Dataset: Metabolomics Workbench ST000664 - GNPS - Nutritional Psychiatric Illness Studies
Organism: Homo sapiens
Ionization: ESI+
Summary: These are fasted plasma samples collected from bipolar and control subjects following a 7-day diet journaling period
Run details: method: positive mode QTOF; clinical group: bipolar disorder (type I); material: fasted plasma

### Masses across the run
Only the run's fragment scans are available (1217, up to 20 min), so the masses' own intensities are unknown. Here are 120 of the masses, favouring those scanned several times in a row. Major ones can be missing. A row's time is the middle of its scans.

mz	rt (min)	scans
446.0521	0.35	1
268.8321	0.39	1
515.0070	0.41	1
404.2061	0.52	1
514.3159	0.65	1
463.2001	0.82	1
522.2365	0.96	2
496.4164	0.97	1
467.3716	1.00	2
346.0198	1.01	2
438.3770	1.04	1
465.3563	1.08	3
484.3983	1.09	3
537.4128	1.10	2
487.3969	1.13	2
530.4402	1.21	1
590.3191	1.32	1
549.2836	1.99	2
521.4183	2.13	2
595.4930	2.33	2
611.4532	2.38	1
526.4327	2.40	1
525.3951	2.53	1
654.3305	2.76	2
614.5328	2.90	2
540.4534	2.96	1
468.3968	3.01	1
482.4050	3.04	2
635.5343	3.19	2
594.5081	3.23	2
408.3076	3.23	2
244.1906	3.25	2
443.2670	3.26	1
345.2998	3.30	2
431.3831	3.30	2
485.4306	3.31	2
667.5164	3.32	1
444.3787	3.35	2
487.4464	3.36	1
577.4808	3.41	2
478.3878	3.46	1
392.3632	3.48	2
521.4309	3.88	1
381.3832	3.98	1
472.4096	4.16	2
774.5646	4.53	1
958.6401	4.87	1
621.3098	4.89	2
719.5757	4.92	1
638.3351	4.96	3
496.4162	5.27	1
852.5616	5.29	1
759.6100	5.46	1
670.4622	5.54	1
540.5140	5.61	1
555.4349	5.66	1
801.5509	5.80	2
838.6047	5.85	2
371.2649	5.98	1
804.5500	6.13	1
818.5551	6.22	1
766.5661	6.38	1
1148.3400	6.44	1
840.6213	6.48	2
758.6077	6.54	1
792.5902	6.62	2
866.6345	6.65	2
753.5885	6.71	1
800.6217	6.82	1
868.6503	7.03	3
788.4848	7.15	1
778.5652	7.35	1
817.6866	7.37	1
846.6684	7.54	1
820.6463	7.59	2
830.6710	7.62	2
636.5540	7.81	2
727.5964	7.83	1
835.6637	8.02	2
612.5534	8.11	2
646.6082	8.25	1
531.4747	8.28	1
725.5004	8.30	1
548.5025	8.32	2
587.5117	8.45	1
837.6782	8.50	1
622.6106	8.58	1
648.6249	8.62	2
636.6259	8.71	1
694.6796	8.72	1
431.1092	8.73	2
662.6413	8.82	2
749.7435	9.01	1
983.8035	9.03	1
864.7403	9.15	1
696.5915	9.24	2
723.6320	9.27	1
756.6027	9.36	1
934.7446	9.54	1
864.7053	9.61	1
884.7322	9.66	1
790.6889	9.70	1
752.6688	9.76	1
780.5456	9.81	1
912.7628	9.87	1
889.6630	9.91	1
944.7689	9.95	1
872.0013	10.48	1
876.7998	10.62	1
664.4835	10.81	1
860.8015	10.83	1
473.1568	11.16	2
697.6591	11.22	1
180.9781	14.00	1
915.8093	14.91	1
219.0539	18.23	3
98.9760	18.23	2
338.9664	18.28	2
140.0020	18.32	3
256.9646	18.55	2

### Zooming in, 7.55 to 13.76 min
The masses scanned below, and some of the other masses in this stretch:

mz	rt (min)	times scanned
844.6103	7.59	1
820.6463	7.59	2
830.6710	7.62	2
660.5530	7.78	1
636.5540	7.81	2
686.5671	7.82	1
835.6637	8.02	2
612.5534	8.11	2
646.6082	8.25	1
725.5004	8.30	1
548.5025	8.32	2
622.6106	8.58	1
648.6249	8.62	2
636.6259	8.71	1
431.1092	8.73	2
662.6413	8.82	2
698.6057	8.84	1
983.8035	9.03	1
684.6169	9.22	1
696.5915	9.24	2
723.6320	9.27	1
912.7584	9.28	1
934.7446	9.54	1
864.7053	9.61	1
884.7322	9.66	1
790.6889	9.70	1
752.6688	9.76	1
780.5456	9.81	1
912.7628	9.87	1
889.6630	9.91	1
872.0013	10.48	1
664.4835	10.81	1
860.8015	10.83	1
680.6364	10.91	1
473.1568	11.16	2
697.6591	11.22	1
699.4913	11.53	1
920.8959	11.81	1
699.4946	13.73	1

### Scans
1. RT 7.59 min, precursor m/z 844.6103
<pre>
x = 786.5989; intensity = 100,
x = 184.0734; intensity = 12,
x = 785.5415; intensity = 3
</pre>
Ion C48H88NNaO7P+, likely [M+Na]+ of C48H88NO7P; structure open. (p = 0.82)

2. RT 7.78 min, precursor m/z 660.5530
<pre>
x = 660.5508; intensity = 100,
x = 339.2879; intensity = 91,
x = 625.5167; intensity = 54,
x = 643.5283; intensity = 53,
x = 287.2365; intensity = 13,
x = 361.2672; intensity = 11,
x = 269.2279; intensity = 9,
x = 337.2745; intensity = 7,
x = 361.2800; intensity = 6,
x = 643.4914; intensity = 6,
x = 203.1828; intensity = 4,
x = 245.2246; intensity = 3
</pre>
[M+NH4]+ of C41H70O5. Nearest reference: DG 18:1_20:4; the fit is partial.
Peak assignments: 269.2279 C20H29+ | 337.2745 C21H37O3+ | 339.2879 C21H39O3+ | 625.5167 C41H69O4+ loss of H2O + NH3 | 660.5508 precursor

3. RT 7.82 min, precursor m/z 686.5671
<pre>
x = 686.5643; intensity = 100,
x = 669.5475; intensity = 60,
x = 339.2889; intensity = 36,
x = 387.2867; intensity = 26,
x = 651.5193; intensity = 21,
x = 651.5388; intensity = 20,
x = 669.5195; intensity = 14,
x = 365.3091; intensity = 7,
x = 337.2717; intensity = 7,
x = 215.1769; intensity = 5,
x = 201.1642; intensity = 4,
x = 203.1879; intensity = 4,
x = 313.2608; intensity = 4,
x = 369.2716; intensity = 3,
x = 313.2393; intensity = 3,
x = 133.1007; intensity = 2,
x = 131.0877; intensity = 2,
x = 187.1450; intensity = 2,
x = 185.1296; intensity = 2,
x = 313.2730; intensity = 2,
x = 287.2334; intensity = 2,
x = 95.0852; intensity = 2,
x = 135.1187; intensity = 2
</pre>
Precursor ion composition C43H76NO5+; no structure assigned.
Peak assignments: 201.1642 C15H21+ | 313.2393 C18H33O4+ | 337.2717 C21H37O3+ | 339.2889 C21H39O3+ | 387.2867 C25H39O3+ | 651.5388 C43H71O4+ loss of H2O + NH3 | 669.5475 C43H73O5+ loss of NH3

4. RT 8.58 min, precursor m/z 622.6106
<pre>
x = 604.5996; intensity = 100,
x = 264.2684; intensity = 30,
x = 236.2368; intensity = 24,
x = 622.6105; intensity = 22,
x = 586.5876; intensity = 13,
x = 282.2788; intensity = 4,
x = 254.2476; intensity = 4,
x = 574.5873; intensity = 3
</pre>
Ion C40H80NO3+, likely [M+H]+ of C40H79NO3; structure open. (p = 0.98).
Peak assignments: 236.2368 C16H30N+ | 264.2684 C18H34N+ | 282.2788 C18H36NO+ | 604.5996 C40H78NO2+ loss of H2O | 622.6105 precursor

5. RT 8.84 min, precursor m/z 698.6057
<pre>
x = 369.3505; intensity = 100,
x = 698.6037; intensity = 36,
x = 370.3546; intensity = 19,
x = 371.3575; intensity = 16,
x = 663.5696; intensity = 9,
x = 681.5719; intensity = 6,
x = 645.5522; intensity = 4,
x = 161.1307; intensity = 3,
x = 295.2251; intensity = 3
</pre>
Ion C45H80NO4+, likely [M+NH4]+ of C45H76O4; structure open. (p = 0.93). Likely class: Steroids and steroid derivatives.
Peak assignments: 369.3505 C27H45+ | 663.5696 C45H75O3+ loss of H2O + NH3 | 698.6037 precursor

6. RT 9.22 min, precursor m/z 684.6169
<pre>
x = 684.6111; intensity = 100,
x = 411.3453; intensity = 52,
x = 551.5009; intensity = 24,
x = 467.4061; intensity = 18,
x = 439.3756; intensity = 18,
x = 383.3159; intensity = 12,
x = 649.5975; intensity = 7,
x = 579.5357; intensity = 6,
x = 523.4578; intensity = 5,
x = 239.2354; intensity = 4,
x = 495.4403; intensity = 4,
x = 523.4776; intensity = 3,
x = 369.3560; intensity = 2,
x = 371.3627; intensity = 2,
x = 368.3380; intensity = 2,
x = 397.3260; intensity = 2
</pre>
Ion C41H82NO6+, likely [M+NH4]+ of C41H78O6; structure open. (p = 0.96). Likely class: Glycerolipids.
Peak assignments: 239.2354 C16H31O+ | 383.3159 C23H43O4+ | 411.3453 C25H47O4+ | 439.3756 C27H51O4+ | 495.4403 C31H59O4+ | 551.5009 C35H67O4+ | 579.5357 C37H71O4+ | 684.6111 precursor

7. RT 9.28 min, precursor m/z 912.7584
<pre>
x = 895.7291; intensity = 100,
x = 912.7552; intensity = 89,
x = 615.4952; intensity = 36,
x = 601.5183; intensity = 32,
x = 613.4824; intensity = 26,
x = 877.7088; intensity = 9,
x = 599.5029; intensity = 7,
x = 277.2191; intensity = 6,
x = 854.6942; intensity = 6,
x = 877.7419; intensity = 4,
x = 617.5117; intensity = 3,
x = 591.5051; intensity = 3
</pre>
Level 4: C57H102NO7+.
Peak assignments: 599.5029 C39H67O4+ | 601.5183 C39H69O4+ | 613.4824 C39H65O5+ | 615.4952 C39H67O5+ | 854.6942 C53H92NO7+ loss of C4H10

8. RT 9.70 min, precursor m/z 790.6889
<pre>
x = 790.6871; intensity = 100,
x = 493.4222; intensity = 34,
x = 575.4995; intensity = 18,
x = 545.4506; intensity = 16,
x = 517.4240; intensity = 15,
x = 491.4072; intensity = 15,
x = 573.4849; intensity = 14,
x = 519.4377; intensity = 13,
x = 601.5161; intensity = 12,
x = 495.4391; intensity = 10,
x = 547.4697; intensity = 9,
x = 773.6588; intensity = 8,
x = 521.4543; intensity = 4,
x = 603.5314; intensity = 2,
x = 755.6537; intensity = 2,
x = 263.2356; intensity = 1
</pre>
Composition C49H92NO6+; not identified further. (p = 1.00).
Peak assignments: 491.4072 C31H55O4+ | 493.4222 C31H57O4+ | 495.4391 C31H59O4+ | 517.4240 C33H57O4+ | 519.4377 C33H59O4+ | 521.4543 C33H61O4+ | 547.4697 C35H63O4+ | 573.4849 C37H65O4+ | 575.4995 C37H67O4+ | 601.5161 C39H69O4+ | 603.5314 C39H71O4+ | 755.6537 C49H87O5+ loss of H2O + NH3 | 790.6871 precursor

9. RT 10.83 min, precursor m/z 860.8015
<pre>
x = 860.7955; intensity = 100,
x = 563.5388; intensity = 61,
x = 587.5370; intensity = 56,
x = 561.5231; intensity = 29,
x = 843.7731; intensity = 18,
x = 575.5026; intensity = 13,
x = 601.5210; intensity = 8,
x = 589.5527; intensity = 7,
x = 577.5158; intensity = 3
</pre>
Precursor ion composition C55H106NO5+; no structure assigned.
Peak assignments: 561.5231 C37H69O3+ | 563.5388 C37H71O3+ | 575.5026 C37H67O4+ | 577.5158 C37H69O4+ | 587.5370 C39H71O3+ | 589.5527 C39H73O3+

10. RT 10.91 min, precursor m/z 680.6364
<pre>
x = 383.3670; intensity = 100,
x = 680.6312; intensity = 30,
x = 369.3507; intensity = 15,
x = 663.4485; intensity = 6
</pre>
[M+NH4]+ of C46H78O2; probably SE 28:1/18:2, CCCCCC=CCC=CCCCCCCCC(=O)OC1CCC2(C)C(=CCC3C2CCC2(C)C(C(C)CCC(C)C(C)C)CCC32)C1 or a near isomer. (p = 0.81). Likely class: Steroids and steroid derivatives.
Possible structures for C46H78O2 [M+NH4]+ (probability): 46% SE 28:1/18:2, CCCCCC=CCC=CCCCCCCCC(=O)OC1CCC2(C)C(=CCC3C2CCC2(C)C(C(C)CCC(C)C(C)C)CCC32)C1 | 12% CCCCCC=CCC=CCCCCCCCC(=O)OC1CCC2(C)C(=CCC3(C)C2CCC2(C)C(C(C)CCCC(C)C)CCC23)C1 | 4% CCCCCC=CCC=CCCCCCCCC(=O)OC1CCC2(C)C(=CCC3C2CCC2(C)C(C(C)CCCCC(C)C)CCC32)C1 | 38% none of these
Peak assignments: 369.3507 C27H45+ | 383.3670 C28H47+ | 680.6312 precursor

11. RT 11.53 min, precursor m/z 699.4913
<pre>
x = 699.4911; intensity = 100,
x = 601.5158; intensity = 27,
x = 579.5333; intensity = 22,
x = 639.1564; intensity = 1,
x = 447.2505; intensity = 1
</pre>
Ion C37H73NaO8P+, likely [M+Na]+ of C37H73O8P; structure open. (p = 0.90). Likely class: Glycerophospholipids.
Peak assignments: 579.5333 C35H72NaO4+ | 601.5158 C37H70NaO4+ loss of H3PO4 | 699.4911 precursor

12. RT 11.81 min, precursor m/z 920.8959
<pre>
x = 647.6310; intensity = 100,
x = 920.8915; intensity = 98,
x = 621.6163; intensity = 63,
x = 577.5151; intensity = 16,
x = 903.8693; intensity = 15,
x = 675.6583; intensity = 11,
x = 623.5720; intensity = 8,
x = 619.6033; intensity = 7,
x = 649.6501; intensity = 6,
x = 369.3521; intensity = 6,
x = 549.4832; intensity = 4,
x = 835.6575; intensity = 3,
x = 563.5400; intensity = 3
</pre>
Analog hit: TG O-58:2 | [M+NH4]+ | delta -26.0157 | -C2H2. Likely C59H114O5, observed as [M+NH4]+. Likely change: C2H2 fewer. The formula is firmer than the structure.
Peak assignments: 563.5400 C37H71O3+ | 619.6033 C41H79O3+ | 647.6310 C43H83O3+ | 920.8915 precursor

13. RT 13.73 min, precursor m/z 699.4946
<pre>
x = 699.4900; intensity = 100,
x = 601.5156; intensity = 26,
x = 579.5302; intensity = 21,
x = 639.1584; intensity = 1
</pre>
Ion C37H73NaO8P+, likely [M+Na]+ of C37H73O8P; structure open. (p = 0.90).
Peak assignments: 579.5302 C35H72NaO4+ | 601.5156 C37H70NaO4+ loss of H3PO4 | 699.4900 precursor

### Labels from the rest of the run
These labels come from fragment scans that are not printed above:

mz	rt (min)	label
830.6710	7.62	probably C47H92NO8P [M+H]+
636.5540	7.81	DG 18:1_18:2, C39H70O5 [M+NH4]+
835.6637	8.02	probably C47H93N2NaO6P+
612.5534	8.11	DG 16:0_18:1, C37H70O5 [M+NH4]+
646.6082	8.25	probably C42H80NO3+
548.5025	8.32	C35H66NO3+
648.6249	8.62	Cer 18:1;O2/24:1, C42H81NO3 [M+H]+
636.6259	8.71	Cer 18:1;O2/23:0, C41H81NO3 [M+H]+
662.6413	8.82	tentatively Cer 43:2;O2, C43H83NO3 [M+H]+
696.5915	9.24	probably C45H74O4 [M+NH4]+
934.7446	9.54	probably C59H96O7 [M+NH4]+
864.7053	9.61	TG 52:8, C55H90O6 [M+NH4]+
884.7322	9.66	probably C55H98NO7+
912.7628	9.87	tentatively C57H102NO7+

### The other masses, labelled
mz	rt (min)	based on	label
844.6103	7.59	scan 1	probably C48H88NO7P [M+Na]+
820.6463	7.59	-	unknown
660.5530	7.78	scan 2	tentatively DG 18:1_20:4 or an isomer, C41H70O5 [M+NH4]+
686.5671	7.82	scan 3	C43H76NO5+
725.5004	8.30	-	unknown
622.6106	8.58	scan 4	probably C40H79NO3 [M+H]+
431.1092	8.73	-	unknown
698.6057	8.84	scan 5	probably C45H76O4 [M+NH4]+
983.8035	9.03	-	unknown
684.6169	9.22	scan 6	probably C41H78O6 [M+NH4]+
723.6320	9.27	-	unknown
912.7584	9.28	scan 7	C57H102NO7+
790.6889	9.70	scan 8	C49H92NO6+
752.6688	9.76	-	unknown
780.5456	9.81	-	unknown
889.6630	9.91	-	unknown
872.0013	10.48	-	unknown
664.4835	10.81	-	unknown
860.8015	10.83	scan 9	C55H106NO5+
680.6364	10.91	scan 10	likely SE 28:1/18:2 or an isomer, C46H78O2 [M+NH4]+
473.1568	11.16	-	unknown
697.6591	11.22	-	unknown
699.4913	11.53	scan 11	probably C37H73O8P [M+Na]+
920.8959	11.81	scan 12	probably C59H114O5 [M+NH4]+
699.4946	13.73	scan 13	probably C37H73O8P [M+Na]+